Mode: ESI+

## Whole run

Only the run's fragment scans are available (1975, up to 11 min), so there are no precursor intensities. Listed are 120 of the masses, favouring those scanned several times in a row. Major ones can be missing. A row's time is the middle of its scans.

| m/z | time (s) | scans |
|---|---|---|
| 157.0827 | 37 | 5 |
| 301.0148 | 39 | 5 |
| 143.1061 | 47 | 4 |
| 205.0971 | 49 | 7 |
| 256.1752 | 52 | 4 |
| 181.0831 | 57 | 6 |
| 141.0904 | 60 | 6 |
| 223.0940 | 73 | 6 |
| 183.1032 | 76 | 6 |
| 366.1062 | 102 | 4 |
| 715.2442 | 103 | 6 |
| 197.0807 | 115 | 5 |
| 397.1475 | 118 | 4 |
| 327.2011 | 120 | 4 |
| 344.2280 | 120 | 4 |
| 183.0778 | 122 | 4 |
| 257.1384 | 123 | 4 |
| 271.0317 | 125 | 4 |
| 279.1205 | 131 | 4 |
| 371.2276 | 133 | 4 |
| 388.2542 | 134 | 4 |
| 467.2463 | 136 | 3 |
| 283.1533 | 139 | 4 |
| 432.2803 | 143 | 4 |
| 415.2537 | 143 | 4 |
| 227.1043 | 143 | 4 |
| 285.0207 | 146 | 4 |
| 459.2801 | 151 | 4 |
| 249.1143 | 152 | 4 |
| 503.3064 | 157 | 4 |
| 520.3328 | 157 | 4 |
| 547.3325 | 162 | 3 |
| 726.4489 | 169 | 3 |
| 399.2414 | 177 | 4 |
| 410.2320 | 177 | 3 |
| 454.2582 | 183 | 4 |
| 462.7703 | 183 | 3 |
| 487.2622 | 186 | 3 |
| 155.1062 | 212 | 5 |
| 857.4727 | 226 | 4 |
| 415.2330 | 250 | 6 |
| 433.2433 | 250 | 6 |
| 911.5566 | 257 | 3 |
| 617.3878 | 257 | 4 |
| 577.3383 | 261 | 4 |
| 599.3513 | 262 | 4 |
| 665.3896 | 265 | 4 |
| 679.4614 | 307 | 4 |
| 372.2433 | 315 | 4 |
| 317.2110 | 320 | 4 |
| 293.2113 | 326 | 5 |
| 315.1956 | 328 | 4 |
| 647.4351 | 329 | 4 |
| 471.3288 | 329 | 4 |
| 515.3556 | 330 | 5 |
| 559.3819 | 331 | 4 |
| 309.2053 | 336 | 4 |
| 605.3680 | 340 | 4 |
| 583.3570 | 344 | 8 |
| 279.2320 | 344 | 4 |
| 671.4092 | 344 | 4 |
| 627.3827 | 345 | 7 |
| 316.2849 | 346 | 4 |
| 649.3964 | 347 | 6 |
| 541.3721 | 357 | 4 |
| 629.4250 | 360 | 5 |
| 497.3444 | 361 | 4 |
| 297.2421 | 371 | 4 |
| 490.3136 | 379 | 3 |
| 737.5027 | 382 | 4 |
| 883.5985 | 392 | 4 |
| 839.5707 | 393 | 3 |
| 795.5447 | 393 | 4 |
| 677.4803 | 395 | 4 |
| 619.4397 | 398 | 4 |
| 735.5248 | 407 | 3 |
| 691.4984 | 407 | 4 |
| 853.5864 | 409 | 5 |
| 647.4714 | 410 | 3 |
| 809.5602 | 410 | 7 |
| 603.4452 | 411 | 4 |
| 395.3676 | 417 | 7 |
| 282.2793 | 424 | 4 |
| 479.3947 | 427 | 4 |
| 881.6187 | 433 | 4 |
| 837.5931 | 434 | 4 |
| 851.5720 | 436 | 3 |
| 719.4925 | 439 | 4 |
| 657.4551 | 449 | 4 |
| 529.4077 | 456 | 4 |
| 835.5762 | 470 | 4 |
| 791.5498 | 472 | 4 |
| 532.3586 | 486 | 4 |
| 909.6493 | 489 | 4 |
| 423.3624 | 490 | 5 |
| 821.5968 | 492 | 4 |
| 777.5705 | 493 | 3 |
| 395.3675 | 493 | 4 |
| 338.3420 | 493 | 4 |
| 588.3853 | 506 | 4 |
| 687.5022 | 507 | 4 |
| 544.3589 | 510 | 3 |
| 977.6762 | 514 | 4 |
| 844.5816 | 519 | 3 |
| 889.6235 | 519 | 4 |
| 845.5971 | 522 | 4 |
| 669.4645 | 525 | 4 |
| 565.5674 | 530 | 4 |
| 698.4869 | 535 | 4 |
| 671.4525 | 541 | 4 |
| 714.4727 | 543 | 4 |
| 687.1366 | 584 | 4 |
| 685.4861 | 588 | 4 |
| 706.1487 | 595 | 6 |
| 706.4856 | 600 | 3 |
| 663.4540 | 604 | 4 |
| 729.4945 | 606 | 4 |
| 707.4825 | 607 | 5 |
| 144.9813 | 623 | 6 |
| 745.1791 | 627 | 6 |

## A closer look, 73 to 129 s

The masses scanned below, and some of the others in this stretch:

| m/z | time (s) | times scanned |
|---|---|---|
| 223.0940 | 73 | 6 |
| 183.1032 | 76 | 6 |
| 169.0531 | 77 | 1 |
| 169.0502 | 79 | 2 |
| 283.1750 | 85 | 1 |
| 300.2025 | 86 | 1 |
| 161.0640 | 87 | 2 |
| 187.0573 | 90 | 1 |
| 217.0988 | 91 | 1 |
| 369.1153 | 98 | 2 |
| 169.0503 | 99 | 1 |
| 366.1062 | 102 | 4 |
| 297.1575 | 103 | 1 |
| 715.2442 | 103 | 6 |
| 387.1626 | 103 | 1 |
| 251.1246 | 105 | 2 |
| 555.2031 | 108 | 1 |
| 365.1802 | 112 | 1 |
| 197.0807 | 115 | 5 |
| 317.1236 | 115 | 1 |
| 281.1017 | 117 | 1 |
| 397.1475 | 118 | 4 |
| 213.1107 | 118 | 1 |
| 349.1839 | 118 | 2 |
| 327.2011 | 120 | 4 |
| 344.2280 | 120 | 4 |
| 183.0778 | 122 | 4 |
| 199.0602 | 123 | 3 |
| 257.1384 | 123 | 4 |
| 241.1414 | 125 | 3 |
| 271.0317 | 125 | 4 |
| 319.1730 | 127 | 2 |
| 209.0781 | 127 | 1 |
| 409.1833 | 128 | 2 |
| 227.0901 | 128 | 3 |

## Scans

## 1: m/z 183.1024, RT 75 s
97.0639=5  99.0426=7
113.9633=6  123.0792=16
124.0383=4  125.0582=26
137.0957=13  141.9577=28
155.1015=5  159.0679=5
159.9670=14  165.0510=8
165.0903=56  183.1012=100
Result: Ion C10H15O3+, likely [M+H]+ of C10H14O3; structure open. A better scan would help confirm this.
Fragment ions: 97.0639 C6H9O+ (loss of C4H6O2); 123.0792 C8H11O+ (loss of C2H4O2); 125.0582 C7H9O2+ (loss of C3H6O); 137.0957 C9H13O+ (loss of CH2O2); 165.0903 C10H13O2+ (loss of H2O); 183.1012 C10H15O3+ (precursor)

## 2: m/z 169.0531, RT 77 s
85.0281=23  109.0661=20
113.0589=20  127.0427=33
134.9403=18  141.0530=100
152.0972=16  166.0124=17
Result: Neutral losses: C2H2O to 127.0427.

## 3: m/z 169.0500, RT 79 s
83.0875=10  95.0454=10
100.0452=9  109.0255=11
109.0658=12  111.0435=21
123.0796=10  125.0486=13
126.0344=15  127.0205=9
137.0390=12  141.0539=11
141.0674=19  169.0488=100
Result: Best ion formula, uncertain: C8H9O4+. A better scan would help confirm this.

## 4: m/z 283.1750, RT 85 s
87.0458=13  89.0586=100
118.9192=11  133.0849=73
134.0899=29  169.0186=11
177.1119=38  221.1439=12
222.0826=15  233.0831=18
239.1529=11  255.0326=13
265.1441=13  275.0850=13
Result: [M+H]+ of C12H26O7; best candidate, uncertain: Hexaethylene glycol, OCCOCCOCCOCCOCCOCCO. Class: Organooxygen compounds.
Ranked candidates for C12H26O7 [M+H]+: Hexaethylene glycol, OCCOCCOCCOCCOCCOCCO 56%; none of these 44%
Fragment ions: 89.0586 C4H9O2+ (loss of C8H18O5); 133.0849 C6H13O3+ (loss of C6H14O4); 177.1119 C8H17O4+ (loss of C4H10O3)

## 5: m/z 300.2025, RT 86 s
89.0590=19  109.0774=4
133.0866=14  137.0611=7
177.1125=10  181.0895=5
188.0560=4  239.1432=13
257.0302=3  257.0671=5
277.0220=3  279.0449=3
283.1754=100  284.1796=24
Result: Appears at about the same time as scan 4, and together they fit one molecule, C12H26O7, as [M+H]+ there and [M+NH4]+ here. That would make the ion C12H30NO7+.

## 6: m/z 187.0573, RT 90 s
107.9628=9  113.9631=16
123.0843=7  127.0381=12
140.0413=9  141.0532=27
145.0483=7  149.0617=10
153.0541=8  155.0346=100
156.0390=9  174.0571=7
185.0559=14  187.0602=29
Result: Best ion formula, uncertain: C6H12NaO5+. This ion alone may not settle the call. Some main peaks are unassigned, so the spectrum may be mixed.

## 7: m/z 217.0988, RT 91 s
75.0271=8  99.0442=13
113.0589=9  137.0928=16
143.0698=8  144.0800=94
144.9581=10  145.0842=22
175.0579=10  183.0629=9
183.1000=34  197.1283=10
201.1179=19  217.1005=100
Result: Fragments with one fitting formula: 99.0442 C5H7O2+.

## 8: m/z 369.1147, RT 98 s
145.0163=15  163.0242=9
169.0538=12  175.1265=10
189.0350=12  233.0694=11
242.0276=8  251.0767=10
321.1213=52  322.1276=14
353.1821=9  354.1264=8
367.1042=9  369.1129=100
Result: Best ion formula, uncertain: C15H22NaO9+. A better scan would help confirm this.

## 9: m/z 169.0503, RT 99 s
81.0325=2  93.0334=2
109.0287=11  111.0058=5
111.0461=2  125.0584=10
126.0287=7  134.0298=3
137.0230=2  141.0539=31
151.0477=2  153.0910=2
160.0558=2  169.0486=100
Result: Ion C8H9O4+, likely [M+H]+ of C8H8O4; structure open. A better scan would help confirm this.
Ranked candidates for C8H8O4 [M+H]+: 2,6-Dimethoxyquinone, COC1=CC(=O)C=C(OC)C1=O 22%; (5-hydroxy-2-methoxyphenyl) formate, COc1ccc(O)cc1OC=O 3%; none of these 75%
Fragment ions: 81.0325 C5H5O+ (loss of C3H4O3); 93.0334 C6H5O+ (loss of C2H4O3); 109.0287 C6H5O2+ (loss of C2H4O2); 125.0584 C7H9O2+ (loss of CO2); 137.0230 C7H5O3+ (loss of CH4O); 141.0539 C7H9O3+ (loss of CO); 169.0486 C8H9O4+ (precursor)

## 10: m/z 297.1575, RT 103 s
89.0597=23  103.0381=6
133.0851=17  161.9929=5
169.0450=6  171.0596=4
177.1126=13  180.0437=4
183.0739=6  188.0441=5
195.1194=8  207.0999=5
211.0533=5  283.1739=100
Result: Fragments with one fitting formula: 133.0851 C6H13O3+, 103.0381 C4H7O3+, 89.0597 C4H9O2+. Often a marker: 133.0851 (polyethylene glycol unit), 89.0597 (polyethylene glycol unit); isomers are possible.

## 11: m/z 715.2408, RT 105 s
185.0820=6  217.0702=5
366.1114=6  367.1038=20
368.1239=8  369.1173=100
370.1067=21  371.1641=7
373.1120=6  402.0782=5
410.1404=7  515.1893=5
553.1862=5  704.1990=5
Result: Best ion formula, uncertain: C32H43O18+. A better scan would help confirm this.
Fragment ions: 217.0702 C9H13O6+; 369.1173 C17H21O9+; 371.1641 C25H23O3+; 373.1120 C16H21O10+; 515.1893 C27H31O10+

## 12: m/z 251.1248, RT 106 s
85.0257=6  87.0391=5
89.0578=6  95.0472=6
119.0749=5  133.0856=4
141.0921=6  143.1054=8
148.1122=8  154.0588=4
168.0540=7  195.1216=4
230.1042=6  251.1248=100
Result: Best ion formula, uncertain: C12H20NaO4+. A better scan would help confirm this.

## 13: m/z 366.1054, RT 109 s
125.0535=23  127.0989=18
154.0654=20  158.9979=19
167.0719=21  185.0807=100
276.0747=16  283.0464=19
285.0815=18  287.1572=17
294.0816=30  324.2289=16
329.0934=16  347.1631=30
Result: Not annotated.

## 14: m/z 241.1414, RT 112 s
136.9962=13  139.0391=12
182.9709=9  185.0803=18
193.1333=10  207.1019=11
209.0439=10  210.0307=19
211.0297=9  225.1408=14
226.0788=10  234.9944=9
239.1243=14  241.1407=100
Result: Best ion formula, uncertain: C11H22NaO4+. A better scan would help confirm this.

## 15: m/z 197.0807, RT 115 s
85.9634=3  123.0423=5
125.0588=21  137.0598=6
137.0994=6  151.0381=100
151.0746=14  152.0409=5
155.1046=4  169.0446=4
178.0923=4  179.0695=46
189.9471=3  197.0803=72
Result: Composition C10H13O4+; not identified further. Class: Organooxygen compounds. May be an in-source fragment.
Fragment ions: 125.0588 C7H9O2+ (loss of C3H4O2); 137.0598 C8H9O2+ (loss of C2H4O2); 151.0381 C8H7O3+ (loss of C2H6O); 151.0746 C9H11O2+ (loss of CH2O2); 179.0695 C10H11O3+ (loss of H2O); 197.0803 C10H13O4+ (precursor)

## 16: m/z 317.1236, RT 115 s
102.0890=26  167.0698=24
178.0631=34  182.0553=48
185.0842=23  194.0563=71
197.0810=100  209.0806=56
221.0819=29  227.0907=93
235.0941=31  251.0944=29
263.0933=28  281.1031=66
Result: Composition C14H21O8+; not identified further. A better scan would help confirm this.

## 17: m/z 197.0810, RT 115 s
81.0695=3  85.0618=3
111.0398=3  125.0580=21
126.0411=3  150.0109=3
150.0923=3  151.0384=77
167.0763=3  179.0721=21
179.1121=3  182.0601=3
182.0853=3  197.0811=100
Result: Ion C10H13O4+, likely [M+H]+ of C10H12O4; structure open. A better scan would help confirm this.
Ranked candidates for C10H12O4 [M+H]+: beta-Hydroxypropiovanillone, COc1cc(C(=O)CCO)ccc1O 28%; Ethyl vanillate, CCOC(=O)c1ccc(O)c(OC)c1 4%; 2,4'-dihydroxy-3'-methoxypropiophenone, COc1cc(C(=O)C(C)O)ccc1O 3%; none of these 65%
Fragment ions: 81.0695 C6H9+ (loss of C4H4O4); 151.0384 C8H7O3+ (loss of C2H6O); 197.0811 C10H13O4+ (precursor)

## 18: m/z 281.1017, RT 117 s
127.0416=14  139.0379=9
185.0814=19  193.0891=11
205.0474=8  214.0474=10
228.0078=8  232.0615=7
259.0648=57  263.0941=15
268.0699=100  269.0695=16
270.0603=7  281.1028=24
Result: Best ion formula, uncertain: C14H17O6+. A better scan would help confirm this. Some main peaks are unassigned, so the spectrum may be mixed.

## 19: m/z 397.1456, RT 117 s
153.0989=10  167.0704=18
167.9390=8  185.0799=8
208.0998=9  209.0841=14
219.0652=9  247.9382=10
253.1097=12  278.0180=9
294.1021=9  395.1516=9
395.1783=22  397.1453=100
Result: Best ion formula, uncertain: C17H26NaO9+. A better scan would help confirm this.

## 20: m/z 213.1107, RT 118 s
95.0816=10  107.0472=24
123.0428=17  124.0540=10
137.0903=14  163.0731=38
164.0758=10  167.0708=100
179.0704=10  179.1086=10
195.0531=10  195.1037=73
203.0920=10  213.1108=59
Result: Unassigned.

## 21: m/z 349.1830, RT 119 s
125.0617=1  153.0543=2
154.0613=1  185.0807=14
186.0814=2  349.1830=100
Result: [M+Na]+ of C14H30O8; best candidate, uncertain: heptaethylene glycol, OCCOCCOCCOCCOCCOCCOCCO. Class: Organooxygen compounds. This ion alone may not settle the call.
Fragment ions: 153.0543 C8H9O3+; 185.0807 C9H13O4+; 349.1830 C14H30NaO8+ (precursor)

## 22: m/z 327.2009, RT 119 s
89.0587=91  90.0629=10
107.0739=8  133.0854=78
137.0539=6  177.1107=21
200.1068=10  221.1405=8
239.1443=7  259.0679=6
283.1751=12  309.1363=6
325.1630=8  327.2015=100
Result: Comes out with scan 21, and together they fit one molecule, C14H30O8, as [M+Na]+ there and [M+H]+ here. [M+H]+ of C14H30O8; best candidate, uncertain: heptaethylene glycol, OCCOCCOCCOCCOCCOCCOCCO. Class: Organooxygen compounds. A better scan would help confirm this.
Ranked candidates for C14H30O8 [M+H]+: heptaethylene glycol, OCCOCCOCCOCCOCCOCCOCCO 54%; CCOC(O)COCCOCCOCCOCCOCCO 3%; none of these 43%
Fragment ions: 89.0587 C4H9O2+; 133.0854 C6H13O3+ (loss of C8H18O5); 177.1107 C8H17O4+ (loss of C6H14O4); 283.1751 C12H27O7+ (loss of C2H4O); 327.2015 C14H31O8+ (precursor)

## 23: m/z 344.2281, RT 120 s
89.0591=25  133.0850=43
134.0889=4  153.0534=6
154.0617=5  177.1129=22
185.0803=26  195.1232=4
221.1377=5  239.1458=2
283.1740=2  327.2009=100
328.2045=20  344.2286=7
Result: Appears at about the same time as scan 21, and together they fit one molecule, C14H30O8, as [M+Na]+ there and [M+NH4]+ here. C14H30O8, seen as [M+NH4]+; assigned to heptaethylene glycol, OCCOCCOCCOCCOCCOCCOCCO. Class: Organooxygen compounds.
Ranked candidates for C14H30O8 [M+NH4]+: heptaethylene glycol, OCCOCCOCCOCCOCCOCCOCCO 96%; none of these 4%
Fragment ions: 89.0591 C4H9O2+ from *CCOCCO; 133.0850 C6H13O3+ from *CCOCCOCCO; 153.0534 C8H9O3+; 185.0803 C9H13O4+; 327.2009 C14H31O8+ (loss of NH3); 344.2286 C14H34NO8+ (precursor)

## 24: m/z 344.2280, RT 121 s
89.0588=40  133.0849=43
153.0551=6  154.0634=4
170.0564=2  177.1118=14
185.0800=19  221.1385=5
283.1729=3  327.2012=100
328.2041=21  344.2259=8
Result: Elutes with scan 21, and the two masses fit one molecule, C14H30O8, as [M+Na]+ there and [M+NH4]+ here. C14H30O8, seen as [M+NH4]+; assigned to heptaethylene glycol, OCCOCCOCCOCCOCCOCCOCCO. Class: Organooxygen compounds.
Ranked candidates for C14H30O8 [M+NH4]+: heptaethylene glycol, OCCOCCOCCOCCOCCOCCOCCO 96%; none of these 4%
Fragment ions: 89.0588 C4H9O2+ from *CCOCCO; 133.0849 C6H13O3+ from *CCOCCOCCO; 177.1118 C8H17O4+ from *CCOCCOCCOCCO; 185.0800 C9H13O4+; 327.2012 C14H31O8+ (loss of NH3); 344.2259 C14H34NO8+ (precursor)

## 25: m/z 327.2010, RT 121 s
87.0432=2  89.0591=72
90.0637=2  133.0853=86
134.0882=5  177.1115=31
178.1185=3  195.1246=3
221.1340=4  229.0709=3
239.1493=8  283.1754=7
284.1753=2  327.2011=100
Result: Elutes with scan 23, and the two masses fit one molecule, C14H30O8, as [M+NH4]+ there and [M+H]+ here. C14H30O8, seen as [M+H]+; assigned to heptaethylene glycol, OCCOCCOCCOCCOCCOCCOCCO. Class: Organooxygen compounds.
Ranked candidates for C14H30O8 [M+H]+: heptaethylene glycol, OCCOCCOCCOCCOCCOCCOCCO 96%; none of these 4%
Fragment ions: 89.0591 C4H9O2+ from *CCOCCO; 133.0853 C6H13O3+ from *CCOCCOCCO; 177.1115 C8H17O4+ from *CCOCCOCCOCCO; 327.2011 C14H31O8+ (precursor)

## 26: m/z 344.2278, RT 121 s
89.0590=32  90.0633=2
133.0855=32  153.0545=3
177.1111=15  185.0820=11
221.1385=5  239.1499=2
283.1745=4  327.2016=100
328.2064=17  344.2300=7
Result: Elutes with scan 21, and together they fit one molecule, C14H30O8, as [M+Na]+ there and [M+NH4]+ here. The ion is then C14H34NO8+.

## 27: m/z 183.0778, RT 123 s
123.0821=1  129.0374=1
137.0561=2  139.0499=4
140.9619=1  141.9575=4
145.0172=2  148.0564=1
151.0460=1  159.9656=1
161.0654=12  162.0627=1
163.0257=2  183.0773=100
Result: Best ion formula, uncertain: C6H16O4P+. A better scan would help confirm this.

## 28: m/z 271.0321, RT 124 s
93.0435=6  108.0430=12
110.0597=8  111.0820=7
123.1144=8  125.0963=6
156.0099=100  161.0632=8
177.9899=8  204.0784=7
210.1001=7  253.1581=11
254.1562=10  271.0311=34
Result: C9H10N4O2S2, seen as [M+H]+; assigned to sulfamethizole, Cc1nnc(NS(=O)(=O)c2ccc(N)cc2)s1. Class: Benzene and substituted derivatives.
Ranked candidates for C9H10N4O2S2 [M+H]+: sulfamethizole, Cc1nnc(NS(=O)(=O)c2ccc(N)cc2)s1 100%; none of these 0%
Fragment ions: 93.0435 C5H5N2+ (loss of C4H6N2O2S2); 108.0430 C6H6NO+ (loss of C3H5N3OS2); 110.0597 C6H8NO+ (loss of C3H3N3OS2); 156.0099 C6H6NO2S+ from *S(=O)(=O)c1ccc(N)cc1; 271.0311 C9H11N4O2S2+ (precursor)

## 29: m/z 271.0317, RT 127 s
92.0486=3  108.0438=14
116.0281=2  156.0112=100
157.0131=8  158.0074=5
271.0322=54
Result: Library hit: sulfamethizole; C9H10N4O2S2; [M+H]+; Cc1nnc(NS(=O)(=O)c2ccc(N)cc2)s1. Isomers are not excluded. (Benzenoids > Benzene and substituted derivatives).
Fragment ions: 92.0486 C6H6N+ from *c1ccc(N)cc1; 108.0438 C6H6NO+ (loss of C3H5N3OS2); 156.0112 C6H6NO2S+ from *S(=O)(=O)c1ccc(N)cc1; 271.0322 C9H11N4O2S2+ (precursor)

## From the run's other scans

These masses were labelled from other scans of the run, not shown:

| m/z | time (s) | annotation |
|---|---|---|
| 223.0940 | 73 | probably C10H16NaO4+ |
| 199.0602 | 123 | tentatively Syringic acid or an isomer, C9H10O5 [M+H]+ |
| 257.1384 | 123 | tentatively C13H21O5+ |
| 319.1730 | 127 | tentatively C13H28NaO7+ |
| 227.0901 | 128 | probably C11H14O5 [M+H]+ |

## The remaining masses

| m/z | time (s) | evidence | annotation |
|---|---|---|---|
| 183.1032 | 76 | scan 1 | probably C10H14O3 [M+H]+ |
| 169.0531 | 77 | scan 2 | unassigned |
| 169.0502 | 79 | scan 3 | tentatively C8H9O4+ |
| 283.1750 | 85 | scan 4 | tentatively Hexaethylene glycol, C12H26O7 [M+H]+, usually a lab contaminant |
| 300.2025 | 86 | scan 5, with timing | probably [M+NH4]+ of the molecule that gives 283.1750 (tentatively Hexaethylene glycol), usually a lab contaminant |
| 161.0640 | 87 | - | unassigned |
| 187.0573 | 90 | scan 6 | tentatively C6H12NaO5+ (the spectrum may be mixed) |
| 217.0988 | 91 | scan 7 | unassigned |
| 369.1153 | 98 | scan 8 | tentatively C15H22NaO9+ |
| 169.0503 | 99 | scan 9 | probably C8H8O4 [M+H]+ |
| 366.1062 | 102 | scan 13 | unassigned |
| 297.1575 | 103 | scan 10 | unassigned |
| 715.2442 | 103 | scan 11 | tentatively C32H43O18+ |
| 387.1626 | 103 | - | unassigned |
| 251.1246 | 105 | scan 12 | tentatively C12H20NaO4+ |
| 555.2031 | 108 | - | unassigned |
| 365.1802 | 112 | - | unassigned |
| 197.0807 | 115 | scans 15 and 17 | probably C10H12O4 [M+H]+ |
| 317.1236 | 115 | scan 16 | probably C14H21O8+ |
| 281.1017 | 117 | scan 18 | tentatively C14H17O6+ (the spectrum may be mixed) |
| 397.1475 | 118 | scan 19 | tentatively C17H26NaO9+ |
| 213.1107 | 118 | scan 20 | unassigned |
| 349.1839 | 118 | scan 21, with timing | probably [M+Na]+ of the molecule that gives 327.2011 (heptaethylene glycol), usually a lab contaminant |
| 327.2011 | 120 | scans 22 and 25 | heptaethylene glycol, C14H30O8 [M+H]+, usually a lab contaminant |
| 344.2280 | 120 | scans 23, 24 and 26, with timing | probably [M+NH4]+ of the molecule that gives 327.2011 (heptaethylene glycol), usually a lab contaminant |
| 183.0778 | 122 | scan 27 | tentatively C6H16O4P+ |
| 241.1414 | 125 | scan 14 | tentatively C11H22NaO4+ |
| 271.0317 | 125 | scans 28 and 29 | sulfamethizole, C9H10N4O2S2 [M+H]+, often an added standard |
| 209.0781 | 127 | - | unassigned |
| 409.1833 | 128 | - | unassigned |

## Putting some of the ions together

- At 85 s, 2 masses probably come from one molecule, tentatively Hexaethylene glycol (C12H26O7), usually a lab contaminant: 283.1750 [M+H]+ and 300.2025 [M+NH4]+.
- At 120 s, 3 masses probably come from one molecule, heptaethylene glycol (C14H30O8), usually a lab contaminant: 327.2011 [M+H]+, 349.1839 [M+Na]+ and 344.2280 [M+NH4]+.